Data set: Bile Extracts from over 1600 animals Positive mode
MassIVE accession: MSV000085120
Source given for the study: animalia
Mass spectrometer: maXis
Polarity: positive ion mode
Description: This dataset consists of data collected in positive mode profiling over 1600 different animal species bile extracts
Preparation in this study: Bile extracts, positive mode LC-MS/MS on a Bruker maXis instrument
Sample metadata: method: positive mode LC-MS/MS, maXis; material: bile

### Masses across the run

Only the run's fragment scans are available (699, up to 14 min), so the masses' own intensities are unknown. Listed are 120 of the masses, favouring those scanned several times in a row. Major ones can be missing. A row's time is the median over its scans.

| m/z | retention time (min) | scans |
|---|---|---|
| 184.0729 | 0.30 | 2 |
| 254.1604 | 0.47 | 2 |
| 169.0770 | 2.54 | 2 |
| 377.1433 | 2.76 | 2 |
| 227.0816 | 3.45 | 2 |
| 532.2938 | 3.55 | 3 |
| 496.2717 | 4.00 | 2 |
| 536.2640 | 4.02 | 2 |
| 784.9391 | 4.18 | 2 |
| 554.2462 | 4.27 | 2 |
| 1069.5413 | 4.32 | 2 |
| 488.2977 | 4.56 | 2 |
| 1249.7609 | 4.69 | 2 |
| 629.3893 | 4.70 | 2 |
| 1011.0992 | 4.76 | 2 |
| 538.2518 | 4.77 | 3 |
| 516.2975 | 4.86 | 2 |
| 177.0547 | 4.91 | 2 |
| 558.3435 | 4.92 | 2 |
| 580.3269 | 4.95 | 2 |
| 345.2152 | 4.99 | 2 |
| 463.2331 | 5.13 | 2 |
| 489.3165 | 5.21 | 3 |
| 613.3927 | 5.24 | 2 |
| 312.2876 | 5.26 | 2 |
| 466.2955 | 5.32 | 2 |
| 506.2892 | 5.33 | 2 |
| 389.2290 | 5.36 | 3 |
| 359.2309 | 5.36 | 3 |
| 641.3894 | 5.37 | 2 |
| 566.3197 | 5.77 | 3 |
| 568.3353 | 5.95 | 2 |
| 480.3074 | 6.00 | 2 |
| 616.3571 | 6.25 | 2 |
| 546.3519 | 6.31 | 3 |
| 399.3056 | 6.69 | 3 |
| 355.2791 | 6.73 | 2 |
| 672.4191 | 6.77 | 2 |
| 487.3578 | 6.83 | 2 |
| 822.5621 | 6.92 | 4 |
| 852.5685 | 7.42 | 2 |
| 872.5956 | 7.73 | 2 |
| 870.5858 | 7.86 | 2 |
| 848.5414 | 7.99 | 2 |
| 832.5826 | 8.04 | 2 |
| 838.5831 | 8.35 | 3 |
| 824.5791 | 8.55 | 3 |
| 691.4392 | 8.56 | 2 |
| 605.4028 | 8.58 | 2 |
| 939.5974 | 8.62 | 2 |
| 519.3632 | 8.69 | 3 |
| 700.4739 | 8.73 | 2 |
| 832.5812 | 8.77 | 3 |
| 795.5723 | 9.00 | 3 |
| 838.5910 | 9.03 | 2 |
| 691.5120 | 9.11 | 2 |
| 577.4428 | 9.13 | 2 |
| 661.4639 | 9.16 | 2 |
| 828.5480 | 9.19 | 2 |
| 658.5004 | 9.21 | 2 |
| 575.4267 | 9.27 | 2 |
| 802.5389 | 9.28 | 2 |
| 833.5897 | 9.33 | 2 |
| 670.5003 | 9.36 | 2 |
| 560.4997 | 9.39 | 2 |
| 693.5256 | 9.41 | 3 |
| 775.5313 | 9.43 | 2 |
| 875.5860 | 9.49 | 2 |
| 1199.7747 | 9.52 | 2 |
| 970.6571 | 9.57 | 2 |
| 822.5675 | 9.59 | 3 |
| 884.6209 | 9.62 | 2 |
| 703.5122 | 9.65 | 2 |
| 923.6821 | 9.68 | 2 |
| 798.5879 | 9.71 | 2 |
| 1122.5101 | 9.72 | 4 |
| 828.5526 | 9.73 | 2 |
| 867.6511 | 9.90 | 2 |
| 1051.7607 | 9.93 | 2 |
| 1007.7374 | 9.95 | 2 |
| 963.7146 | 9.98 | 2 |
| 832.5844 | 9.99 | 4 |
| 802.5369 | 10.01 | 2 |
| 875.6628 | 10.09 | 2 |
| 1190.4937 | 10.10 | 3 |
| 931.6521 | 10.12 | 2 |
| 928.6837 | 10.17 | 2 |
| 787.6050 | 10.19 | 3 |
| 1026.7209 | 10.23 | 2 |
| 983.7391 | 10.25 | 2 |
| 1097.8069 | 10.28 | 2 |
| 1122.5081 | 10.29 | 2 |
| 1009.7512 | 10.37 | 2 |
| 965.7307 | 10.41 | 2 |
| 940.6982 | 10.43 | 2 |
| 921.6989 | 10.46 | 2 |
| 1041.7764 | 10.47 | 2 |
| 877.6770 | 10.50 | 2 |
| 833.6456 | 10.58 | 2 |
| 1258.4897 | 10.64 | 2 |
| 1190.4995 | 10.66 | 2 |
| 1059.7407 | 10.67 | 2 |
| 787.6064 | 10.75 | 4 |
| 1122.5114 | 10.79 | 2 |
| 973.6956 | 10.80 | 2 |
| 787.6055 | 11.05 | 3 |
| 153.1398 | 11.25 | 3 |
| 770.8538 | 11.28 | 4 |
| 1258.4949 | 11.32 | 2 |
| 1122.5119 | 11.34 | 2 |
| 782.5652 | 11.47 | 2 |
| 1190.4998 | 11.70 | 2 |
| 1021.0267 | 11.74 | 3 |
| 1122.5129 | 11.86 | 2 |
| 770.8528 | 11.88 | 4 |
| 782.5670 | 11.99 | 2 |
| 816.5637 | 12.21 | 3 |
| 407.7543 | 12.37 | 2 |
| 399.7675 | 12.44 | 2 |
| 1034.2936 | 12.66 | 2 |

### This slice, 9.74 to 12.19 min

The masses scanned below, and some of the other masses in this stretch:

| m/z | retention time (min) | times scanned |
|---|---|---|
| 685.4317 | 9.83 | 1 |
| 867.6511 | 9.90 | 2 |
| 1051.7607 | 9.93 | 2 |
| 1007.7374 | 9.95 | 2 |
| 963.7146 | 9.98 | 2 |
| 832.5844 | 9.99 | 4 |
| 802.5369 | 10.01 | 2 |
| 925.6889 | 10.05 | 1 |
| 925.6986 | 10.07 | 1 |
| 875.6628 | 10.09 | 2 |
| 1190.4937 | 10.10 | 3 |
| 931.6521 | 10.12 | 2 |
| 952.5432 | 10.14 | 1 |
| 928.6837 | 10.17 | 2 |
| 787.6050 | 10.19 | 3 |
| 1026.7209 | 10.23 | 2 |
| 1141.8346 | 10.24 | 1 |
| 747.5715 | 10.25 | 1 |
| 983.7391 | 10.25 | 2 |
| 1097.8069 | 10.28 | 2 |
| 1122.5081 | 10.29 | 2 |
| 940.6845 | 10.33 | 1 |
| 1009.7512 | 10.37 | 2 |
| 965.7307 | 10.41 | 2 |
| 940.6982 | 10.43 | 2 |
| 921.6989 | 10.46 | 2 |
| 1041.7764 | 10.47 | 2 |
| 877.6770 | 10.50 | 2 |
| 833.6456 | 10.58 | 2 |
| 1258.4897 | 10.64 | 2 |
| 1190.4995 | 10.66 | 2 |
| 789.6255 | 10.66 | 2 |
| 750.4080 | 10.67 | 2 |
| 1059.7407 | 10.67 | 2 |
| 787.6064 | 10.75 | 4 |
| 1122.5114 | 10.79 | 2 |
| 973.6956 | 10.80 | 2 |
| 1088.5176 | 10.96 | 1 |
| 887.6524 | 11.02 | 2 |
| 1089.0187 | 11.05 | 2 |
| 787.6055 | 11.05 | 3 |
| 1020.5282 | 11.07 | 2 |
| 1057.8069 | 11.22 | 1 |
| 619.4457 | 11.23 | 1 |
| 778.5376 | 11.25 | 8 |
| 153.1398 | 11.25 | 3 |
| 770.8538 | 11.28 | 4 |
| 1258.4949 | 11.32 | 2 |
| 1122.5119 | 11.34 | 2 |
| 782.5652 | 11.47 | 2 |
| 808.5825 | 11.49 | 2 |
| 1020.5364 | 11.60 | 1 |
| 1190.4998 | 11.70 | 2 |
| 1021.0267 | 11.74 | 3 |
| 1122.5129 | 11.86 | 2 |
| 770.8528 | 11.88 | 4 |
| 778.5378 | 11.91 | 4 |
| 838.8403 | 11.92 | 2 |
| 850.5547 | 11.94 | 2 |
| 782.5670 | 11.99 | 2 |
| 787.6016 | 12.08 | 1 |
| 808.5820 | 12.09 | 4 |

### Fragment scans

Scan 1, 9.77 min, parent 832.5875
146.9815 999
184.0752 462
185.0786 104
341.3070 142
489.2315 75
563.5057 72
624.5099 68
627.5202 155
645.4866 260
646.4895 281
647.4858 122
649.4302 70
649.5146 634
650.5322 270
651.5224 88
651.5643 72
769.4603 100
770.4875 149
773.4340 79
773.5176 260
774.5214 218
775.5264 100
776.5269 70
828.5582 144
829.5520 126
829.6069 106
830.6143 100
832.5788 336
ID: Tentative composition C48H83NO8P+. This scan alone may not settle the call.

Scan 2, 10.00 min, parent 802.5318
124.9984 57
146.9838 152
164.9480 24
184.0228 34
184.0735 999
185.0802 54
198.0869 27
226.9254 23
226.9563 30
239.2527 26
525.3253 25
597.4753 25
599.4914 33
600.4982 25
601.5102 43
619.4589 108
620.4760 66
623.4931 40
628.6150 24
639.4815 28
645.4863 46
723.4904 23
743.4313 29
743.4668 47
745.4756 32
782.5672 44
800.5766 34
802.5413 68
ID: Ion C46H77NO8P+, likely [M+H]+ of C46H76NO8P; structure open. Likely class: Glycerophospholipids.
Peak formulas, by exact mass: 124.9984 = C2H6O4P+; 185.0802 = C9H13O4+; 620.4760 = C37H67NO4P+; 743.4668 = C43H68O8P+; 802.5413 = precursor

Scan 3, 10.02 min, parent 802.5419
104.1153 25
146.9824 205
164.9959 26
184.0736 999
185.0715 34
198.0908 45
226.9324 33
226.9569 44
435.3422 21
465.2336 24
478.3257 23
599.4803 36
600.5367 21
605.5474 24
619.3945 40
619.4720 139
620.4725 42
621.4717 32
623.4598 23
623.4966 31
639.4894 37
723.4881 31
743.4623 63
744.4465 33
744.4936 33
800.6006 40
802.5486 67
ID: Ion C46H77NO8P+, likely [M+H]+ of C46H76NO8P; structure open. Likely class: Glycerophospholipids. This scan alone may not settle the call.
Peak formulas, by exact mass: 198.0908 = C13H12NO+; 743.4623 = C43H68O8P+

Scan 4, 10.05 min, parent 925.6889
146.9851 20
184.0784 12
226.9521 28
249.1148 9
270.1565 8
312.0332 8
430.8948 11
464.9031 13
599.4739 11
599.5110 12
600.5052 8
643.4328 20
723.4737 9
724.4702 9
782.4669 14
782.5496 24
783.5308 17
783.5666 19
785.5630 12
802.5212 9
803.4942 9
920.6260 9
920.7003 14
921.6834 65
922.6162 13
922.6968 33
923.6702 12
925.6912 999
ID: Tentative composition C52H98N2O9P+. This scan alone may not settle the call.

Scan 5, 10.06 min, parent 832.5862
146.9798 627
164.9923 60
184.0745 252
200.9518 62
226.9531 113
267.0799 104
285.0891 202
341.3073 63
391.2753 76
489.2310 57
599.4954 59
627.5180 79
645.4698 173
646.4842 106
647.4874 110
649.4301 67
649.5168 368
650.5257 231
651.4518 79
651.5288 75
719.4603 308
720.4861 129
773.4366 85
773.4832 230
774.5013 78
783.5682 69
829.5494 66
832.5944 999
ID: Tentative composition C46H84NNaO8P+. Likely class: Glycerophospholipids. This scan alone may not settle the call.
Peak formulas, by exact mass: 164.9923 = C2H7NaO5P+; 646.4842 = C35H69NO7P+; 719.4603 = C39H69NaO8P+; 774.5013 = C42H74NNaO8P+

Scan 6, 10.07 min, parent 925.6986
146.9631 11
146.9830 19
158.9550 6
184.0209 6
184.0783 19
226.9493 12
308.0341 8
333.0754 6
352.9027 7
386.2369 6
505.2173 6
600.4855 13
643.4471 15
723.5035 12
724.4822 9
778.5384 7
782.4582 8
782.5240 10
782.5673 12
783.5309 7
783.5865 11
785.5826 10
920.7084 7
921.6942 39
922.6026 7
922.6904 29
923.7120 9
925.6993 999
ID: Tentative composition C52H98N2O9P+.

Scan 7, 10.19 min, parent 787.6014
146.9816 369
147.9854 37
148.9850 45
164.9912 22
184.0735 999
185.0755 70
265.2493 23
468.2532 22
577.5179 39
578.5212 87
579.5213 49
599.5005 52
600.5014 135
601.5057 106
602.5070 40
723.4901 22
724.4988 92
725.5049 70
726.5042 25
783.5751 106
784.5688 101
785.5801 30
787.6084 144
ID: Tentative composition C44H85NO8P+. The selected precursor is its M+1 isotope peak.

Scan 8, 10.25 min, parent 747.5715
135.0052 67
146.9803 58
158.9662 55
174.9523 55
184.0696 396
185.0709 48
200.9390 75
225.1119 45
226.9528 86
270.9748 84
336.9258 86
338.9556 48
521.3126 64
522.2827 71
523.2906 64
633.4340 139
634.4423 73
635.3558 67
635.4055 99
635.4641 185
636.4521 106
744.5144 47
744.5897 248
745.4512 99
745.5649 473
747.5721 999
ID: Tentative composition C41H81NO8P+. The selected precursor is its M+1 isotope peak.

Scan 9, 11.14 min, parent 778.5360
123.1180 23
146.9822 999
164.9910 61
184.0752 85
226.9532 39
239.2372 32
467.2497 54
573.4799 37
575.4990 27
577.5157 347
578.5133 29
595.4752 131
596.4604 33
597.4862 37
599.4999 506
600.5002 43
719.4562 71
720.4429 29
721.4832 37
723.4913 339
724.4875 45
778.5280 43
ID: Ion formula C44H77NO8P+; adduct and structure open. Likely class: Glycerophospholipids. This scan alone may not settle the call.
Peak formulas, by exact mass: 577.5157 = C37H69O4+; 595.4752 = C39H63O4+; 723.4913 = C41H72O8P+; 724.4875 = C40H71NO8P+

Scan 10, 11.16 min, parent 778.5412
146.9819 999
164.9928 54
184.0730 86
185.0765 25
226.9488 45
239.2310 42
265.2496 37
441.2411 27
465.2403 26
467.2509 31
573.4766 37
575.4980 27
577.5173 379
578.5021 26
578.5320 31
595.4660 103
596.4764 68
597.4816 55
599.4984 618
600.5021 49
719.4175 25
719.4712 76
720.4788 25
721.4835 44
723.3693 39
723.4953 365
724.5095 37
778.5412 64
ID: Ion formula C44H77NO8P+; adduct and structure open. Likely class: Glycerophospholipids. This scan alone may not settle the call.
Peak formulas, by exact mass: 577.5173 = C37H69O4+; 596.4764 = C35H67NO4P+; 721.4835 = C41H70O8P+; 723.4953 = C41H72O8P+; 778.5412 = precursor

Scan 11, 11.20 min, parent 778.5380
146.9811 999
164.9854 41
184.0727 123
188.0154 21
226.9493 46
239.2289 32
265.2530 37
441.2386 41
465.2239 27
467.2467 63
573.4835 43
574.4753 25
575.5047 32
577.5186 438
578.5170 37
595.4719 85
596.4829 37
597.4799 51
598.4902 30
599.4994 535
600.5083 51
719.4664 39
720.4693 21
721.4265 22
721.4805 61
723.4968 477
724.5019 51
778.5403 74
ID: Ion formula C44H77NO8P+; adduct and structure open. Likely class: Glycerophospholipids. This scan alone may not settle the call.
Peak formulas, by exact mass: 441.2386 = C23H38O6P+; 577.5186 = C37H69O4+; 721.4805 = C41H70O8P+; 723.4968 = C41H72O8P+; 778.5403 = precursor

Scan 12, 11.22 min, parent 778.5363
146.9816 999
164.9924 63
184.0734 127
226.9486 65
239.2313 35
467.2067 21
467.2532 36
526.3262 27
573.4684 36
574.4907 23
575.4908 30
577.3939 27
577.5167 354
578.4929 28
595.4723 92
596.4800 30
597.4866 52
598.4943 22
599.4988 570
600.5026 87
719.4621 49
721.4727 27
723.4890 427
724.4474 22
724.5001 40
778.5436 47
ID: Ion formula C44H77NO8P+; adduct and structure open. Likely class: Glycerophospholipids. This scan alone may not settle the call.
Peak formulas, by exact mass: 577.5167 = C37H69O4+; 719.4621 = C41H68O8P+; 723.4890 = C41H72O8P+; 724.5001 = C44H71NO5P+; 778.5436 = precursor

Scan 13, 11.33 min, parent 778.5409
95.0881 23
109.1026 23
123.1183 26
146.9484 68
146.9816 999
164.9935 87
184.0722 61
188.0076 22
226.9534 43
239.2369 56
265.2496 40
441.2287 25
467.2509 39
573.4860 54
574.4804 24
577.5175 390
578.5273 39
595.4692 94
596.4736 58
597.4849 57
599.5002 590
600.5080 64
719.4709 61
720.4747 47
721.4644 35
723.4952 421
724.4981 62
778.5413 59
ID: Ion formula C44H77NO8P+; adduct and structure open. Likely class: Glycerophospholipids. This scan alone may not settle the call.
Peak formulas, by exact mass: 146.9484 = C3O5P+; 164.9935 = C4H6O5P+; 239.2369 = C16H31O+; 573.4860 = C37H65O4+; 577.5175 = C37H69O4+; 599.5002 = C39H67O4+; 723.4952 = C41H72O8P+; 778.5413 = precursor

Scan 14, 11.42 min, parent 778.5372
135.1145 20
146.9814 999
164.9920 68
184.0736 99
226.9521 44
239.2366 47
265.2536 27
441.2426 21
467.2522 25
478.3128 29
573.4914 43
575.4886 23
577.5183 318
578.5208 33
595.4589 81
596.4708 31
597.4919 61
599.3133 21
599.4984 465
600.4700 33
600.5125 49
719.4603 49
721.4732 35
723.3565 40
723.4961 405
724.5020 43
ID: Ion formula C44H77NO8P+; adduct and structure open. Likely class: Glycerophospholipids. This scan alone may not settle the call.
Peak formulas, by exact mass: 239.2366 = C16H31O+; 577.5183 = C37H69O4+; 597.4919 = C39H65O4+; 719.4603 = C41H68O8P+; 723.4961 = C41H72O8P+

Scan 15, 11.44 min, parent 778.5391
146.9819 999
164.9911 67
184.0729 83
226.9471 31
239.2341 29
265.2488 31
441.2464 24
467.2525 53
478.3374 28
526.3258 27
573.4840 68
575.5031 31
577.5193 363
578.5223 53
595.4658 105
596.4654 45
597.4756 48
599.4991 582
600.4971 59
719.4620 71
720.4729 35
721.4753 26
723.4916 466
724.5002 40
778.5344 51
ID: Ion formula C44H77NO8P+; adduct and structure open. Likely class: Glycerophospholipids. This scan alone may not settle the call.
Peak formulas, by exact mass: 467.2525 = C25H40O6P+; 577.5193 = C37H69O4+; 600.4971 = C38H66NO4+; 719.4620 = C41H68O8P+; 723.4916 = C41H72O8P+; 778.5344 = precursor

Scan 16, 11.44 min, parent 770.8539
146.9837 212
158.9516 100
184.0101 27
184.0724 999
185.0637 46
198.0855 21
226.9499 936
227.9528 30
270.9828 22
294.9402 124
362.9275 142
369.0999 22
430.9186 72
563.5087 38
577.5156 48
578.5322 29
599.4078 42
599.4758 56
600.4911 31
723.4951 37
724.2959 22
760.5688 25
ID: Likely salt cluster ion. This scan alone may not settle the call.

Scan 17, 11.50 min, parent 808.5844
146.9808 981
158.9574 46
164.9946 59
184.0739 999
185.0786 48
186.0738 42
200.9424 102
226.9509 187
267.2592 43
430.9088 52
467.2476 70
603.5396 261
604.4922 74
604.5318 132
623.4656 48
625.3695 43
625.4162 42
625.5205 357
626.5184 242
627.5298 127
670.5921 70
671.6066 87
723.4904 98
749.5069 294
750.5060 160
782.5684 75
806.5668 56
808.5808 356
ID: A weak lead: PC O-38:6;O, C46H82NO8P, [M+H]+. This scan alone may not settle the call.
Peak formulas, by exact mass: 164.9946 = C4H6O5P+; 603.5396 = C39H71O4+; 604.4922 = C37H66NO5+; 604.5318 = C38H70NO4+; 623.4656 = C33H68O8P+; 723.4904 = C41H72O8P+; 749.5069 = C43H74O8P+; 750.5060 = C42H73NO8P+; 782.5684 = C44H81NO8P+; 808.5808 = precursor

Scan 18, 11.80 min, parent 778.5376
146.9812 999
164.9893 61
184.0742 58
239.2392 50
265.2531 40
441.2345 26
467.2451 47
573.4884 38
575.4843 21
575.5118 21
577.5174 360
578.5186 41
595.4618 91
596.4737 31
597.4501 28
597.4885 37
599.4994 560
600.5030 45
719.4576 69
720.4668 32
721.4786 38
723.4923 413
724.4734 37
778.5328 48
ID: Ion formula C44H77NO8P+; adduct and structure open. Likely class: Glycerophospholipids. This scan alone may not settle the call.
Peak formulas, by exact mass: 577.5174 = C37H69O4+; 719.4576 = C41H68O8P+; 723.4923 = C41H72O8P+; 778.5328 = precursor

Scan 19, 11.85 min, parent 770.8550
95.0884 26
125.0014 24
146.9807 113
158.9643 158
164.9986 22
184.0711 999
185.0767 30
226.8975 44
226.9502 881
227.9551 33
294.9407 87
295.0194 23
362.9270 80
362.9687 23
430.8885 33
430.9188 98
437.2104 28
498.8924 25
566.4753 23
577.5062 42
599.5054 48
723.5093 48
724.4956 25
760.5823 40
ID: Likely salt cluster ion. This scan alone may not settle the call.

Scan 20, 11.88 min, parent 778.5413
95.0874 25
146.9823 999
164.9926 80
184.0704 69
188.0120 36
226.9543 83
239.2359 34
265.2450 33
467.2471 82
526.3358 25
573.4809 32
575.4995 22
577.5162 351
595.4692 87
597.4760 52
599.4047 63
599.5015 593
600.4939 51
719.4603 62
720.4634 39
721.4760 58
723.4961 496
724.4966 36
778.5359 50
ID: Tentative composition C44H77NO8P+. Likely class: Glycerophospholipids. This scan alone may not settle the call.
Peak formulas, by exact mass: 577.5162 = C37H69O4+; 599.4047 = C33H60O7P+; 599.5015 = C39H67O4+; 719.4603 = C41H68O8P+; 721.4760 = C41H70O8P+; 723.4961 = C41H72O8P+; 778.5359 = precursor

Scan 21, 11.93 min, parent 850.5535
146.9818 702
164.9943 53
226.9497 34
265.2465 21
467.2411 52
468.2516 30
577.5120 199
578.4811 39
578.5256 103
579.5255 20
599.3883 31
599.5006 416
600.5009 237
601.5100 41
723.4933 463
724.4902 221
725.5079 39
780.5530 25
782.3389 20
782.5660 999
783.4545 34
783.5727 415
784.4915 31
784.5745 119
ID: Tentative composition C45H82NNaO10P+. Another ion of the same compound would help confirm this.

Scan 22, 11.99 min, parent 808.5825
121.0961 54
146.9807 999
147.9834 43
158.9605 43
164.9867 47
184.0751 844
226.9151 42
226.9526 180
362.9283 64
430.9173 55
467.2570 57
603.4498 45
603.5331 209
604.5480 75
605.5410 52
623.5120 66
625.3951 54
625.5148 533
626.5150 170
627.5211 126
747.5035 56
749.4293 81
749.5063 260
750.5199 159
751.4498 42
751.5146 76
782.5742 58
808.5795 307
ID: Ion formula C46H83NO8P+; adduct and structure open.
Peak formulas, by exact mass: 467.2570 = C25H40O6P+; 603.4498 = C37H64O4P+; 603.5331 = C39H71O4+; 749.5063 = C43H74O8P+; 782.5742 = C44H81NO8P+; 808.5795 = precursor

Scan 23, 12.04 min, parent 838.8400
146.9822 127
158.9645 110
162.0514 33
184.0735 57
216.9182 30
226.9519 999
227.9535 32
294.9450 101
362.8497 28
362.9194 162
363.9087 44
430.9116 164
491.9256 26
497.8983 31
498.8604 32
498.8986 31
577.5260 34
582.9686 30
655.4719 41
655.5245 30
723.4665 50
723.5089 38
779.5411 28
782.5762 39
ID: Likely salt cluster ion.

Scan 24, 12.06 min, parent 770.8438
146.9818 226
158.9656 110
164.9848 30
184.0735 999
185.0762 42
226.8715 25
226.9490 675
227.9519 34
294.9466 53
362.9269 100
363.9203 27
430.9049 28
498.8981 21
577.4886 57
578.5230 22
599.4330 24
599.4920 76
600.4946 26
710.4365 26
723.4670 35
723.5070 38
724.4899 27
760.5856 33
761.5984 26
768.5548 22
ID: Likely salt cluster ion: C11H7O18F6Na10+. This scan alone may not settle the call.

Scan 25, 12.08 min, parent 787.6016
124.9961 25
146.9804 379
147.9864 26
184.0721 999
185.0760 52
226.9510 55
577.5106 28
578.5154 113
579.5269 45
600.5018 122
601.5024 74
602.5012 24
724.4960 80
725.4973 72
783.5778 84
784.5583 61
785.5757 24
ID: Tentative composition C43H84N2O8P+. Another ion of the same compound would help confirm this.
Peak formulas, by exact mass: 578.5154 = C36H68NO4+

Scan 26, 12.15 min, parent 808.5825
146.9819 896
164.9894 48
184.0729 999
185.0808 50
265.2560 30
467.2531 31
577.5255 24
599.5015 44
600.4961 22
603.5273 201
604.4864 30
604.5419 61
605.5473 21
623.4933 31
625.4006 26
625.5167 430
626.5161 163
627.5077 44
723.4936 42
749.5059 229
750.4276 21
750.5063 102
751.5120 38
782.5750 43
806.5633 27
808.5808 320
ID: Tentative composition C44H84NNaO8P+. Likely class: Glycerophospholipids. This scan alone may not settle the call.
Peak formulas, by exact mass: 185.0808 = C9H13O4+; 723.4936 = C39H73NaO8P+; 749.5059 = C41H75NaO8P+; 808.5808 = precursor

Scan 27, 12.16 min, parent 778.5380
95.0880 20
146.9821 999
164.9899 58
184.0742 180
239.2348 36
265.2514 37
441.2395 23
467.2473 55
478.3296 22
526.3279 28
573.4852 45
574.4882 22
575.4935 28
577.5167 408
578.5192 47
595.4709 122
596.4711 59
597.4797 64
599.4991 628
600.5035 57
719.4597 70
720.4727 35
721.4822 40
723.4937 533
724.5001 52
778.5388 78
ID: Ion formula C44H77NO8P+; adduct and structure open. Likely class: Glycerophospholipids. This scan alone may not settle the call.
Peak formulas, by exact mass: 573.4852 = C37H65O4+; 577.5167 = C37H69O4+; 719.4597 = C41H68O8P+; 721.4822 = C41H70O8P+; 723.4937 = C41H72O8P+; 724.5001 = C44H71NO5P+; 778.5388 = precursor

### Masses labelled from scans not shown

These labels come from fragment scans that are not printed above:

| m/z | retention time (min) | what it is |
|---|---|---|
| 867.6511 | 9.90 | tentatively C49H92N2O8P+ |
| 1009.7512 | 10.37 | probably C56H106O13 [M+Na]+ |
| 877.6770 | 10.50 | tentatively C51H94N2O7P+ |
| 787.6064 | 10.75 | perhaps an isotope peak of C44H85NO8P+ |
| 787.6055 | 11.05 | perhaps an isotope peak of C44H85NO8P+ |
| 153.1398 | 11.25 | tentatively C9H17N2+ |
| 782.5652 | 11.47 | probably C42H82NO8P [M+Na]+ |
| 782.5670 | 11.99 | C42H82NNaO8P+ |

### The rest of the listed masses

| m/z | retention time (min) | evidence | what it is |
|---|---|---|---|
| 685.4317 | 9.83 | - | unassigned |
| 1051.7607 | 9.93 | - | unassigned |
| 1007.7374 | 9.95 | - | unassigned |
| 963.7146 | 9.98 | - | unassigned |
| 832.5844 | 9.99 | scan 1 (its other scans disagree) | tentatively C48H83NO8P+ |
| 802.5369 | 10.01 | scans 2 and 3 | probably C46H76NO8P [M+H]+ |
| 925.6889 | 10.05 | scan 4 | tentatively C52H98N2O9P+ |
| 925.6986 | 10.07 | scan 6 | tentatively C52H98N2O9P+ |
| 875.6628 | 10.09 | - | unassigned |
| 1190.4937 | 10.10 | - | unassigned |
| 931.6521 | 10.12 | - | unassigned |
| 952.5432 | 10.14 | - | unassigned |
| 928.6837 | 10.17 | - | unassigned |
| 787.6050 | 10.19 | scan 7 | perhaps an isotope peak of C44H85NO8P+ |
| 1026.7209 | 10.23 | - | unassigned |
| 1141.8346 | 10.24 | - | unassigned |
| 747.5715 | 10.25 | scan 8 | perhaps an isotope peak of C41H81NO8P+ |
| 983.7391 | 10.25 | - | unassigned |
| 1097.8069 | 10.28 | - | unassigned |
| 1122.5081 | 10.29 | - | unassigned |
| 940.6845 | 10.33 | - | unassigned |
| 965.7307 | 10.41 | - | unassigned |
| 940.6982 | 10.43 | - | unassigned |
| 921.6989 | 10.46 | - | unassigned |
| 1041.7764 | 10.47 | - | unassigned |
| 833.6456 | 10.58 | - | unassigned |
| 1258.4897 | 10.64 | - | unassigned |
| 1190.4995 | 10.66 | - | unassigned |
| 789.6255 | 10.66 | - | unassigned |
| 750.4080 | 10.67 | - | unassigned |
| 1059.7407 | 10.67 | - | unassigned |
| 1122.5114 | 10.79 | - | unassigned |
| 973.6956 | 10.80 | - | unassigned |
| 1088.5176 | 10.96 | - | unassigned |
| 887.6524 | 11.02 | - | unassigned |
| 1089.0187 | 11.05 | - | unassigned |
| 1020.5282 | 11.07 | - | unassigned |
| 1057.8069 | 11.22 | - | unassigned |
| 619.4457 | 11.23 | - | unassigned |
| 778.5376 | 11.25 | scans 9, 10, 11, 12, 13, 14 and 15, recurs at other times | probably C44H77NO8P+ (perhaps background, or a peak's tail) |
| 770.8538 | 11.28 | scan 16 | probably a salt cluster ion |
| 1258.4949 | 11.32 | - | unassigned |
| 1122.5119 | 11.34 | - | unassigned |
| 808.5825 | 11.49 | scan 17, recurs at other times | tentatively PC O-38:6;O, C46H82NO8P [M+H]+ (perhaps background, or a peak's tail) |
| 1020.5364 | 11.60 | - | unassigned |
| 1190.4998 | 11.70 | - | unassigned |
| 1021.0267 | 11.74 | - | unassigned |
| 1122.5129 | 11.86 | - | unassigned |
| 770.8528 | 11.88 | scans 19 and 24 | probably a salt cluster ion |
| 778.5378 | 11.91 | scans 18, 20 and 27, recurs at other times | probably C44H77NO8P+ (perhaps background, or a peak's tail) |
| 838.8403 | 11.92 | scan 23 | probably a salt cluster ion |
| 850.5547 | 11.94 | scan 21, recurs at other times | tentatively C45H82NNaO10P+ (perhaps background, or a peak's tail) |
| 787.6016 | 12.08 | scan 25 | tentatively C43H84N2O8P+ |
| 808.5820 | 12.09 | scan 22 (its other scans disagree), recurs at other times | C46H83NO8P+ (perhaps background, or a peak's tail) |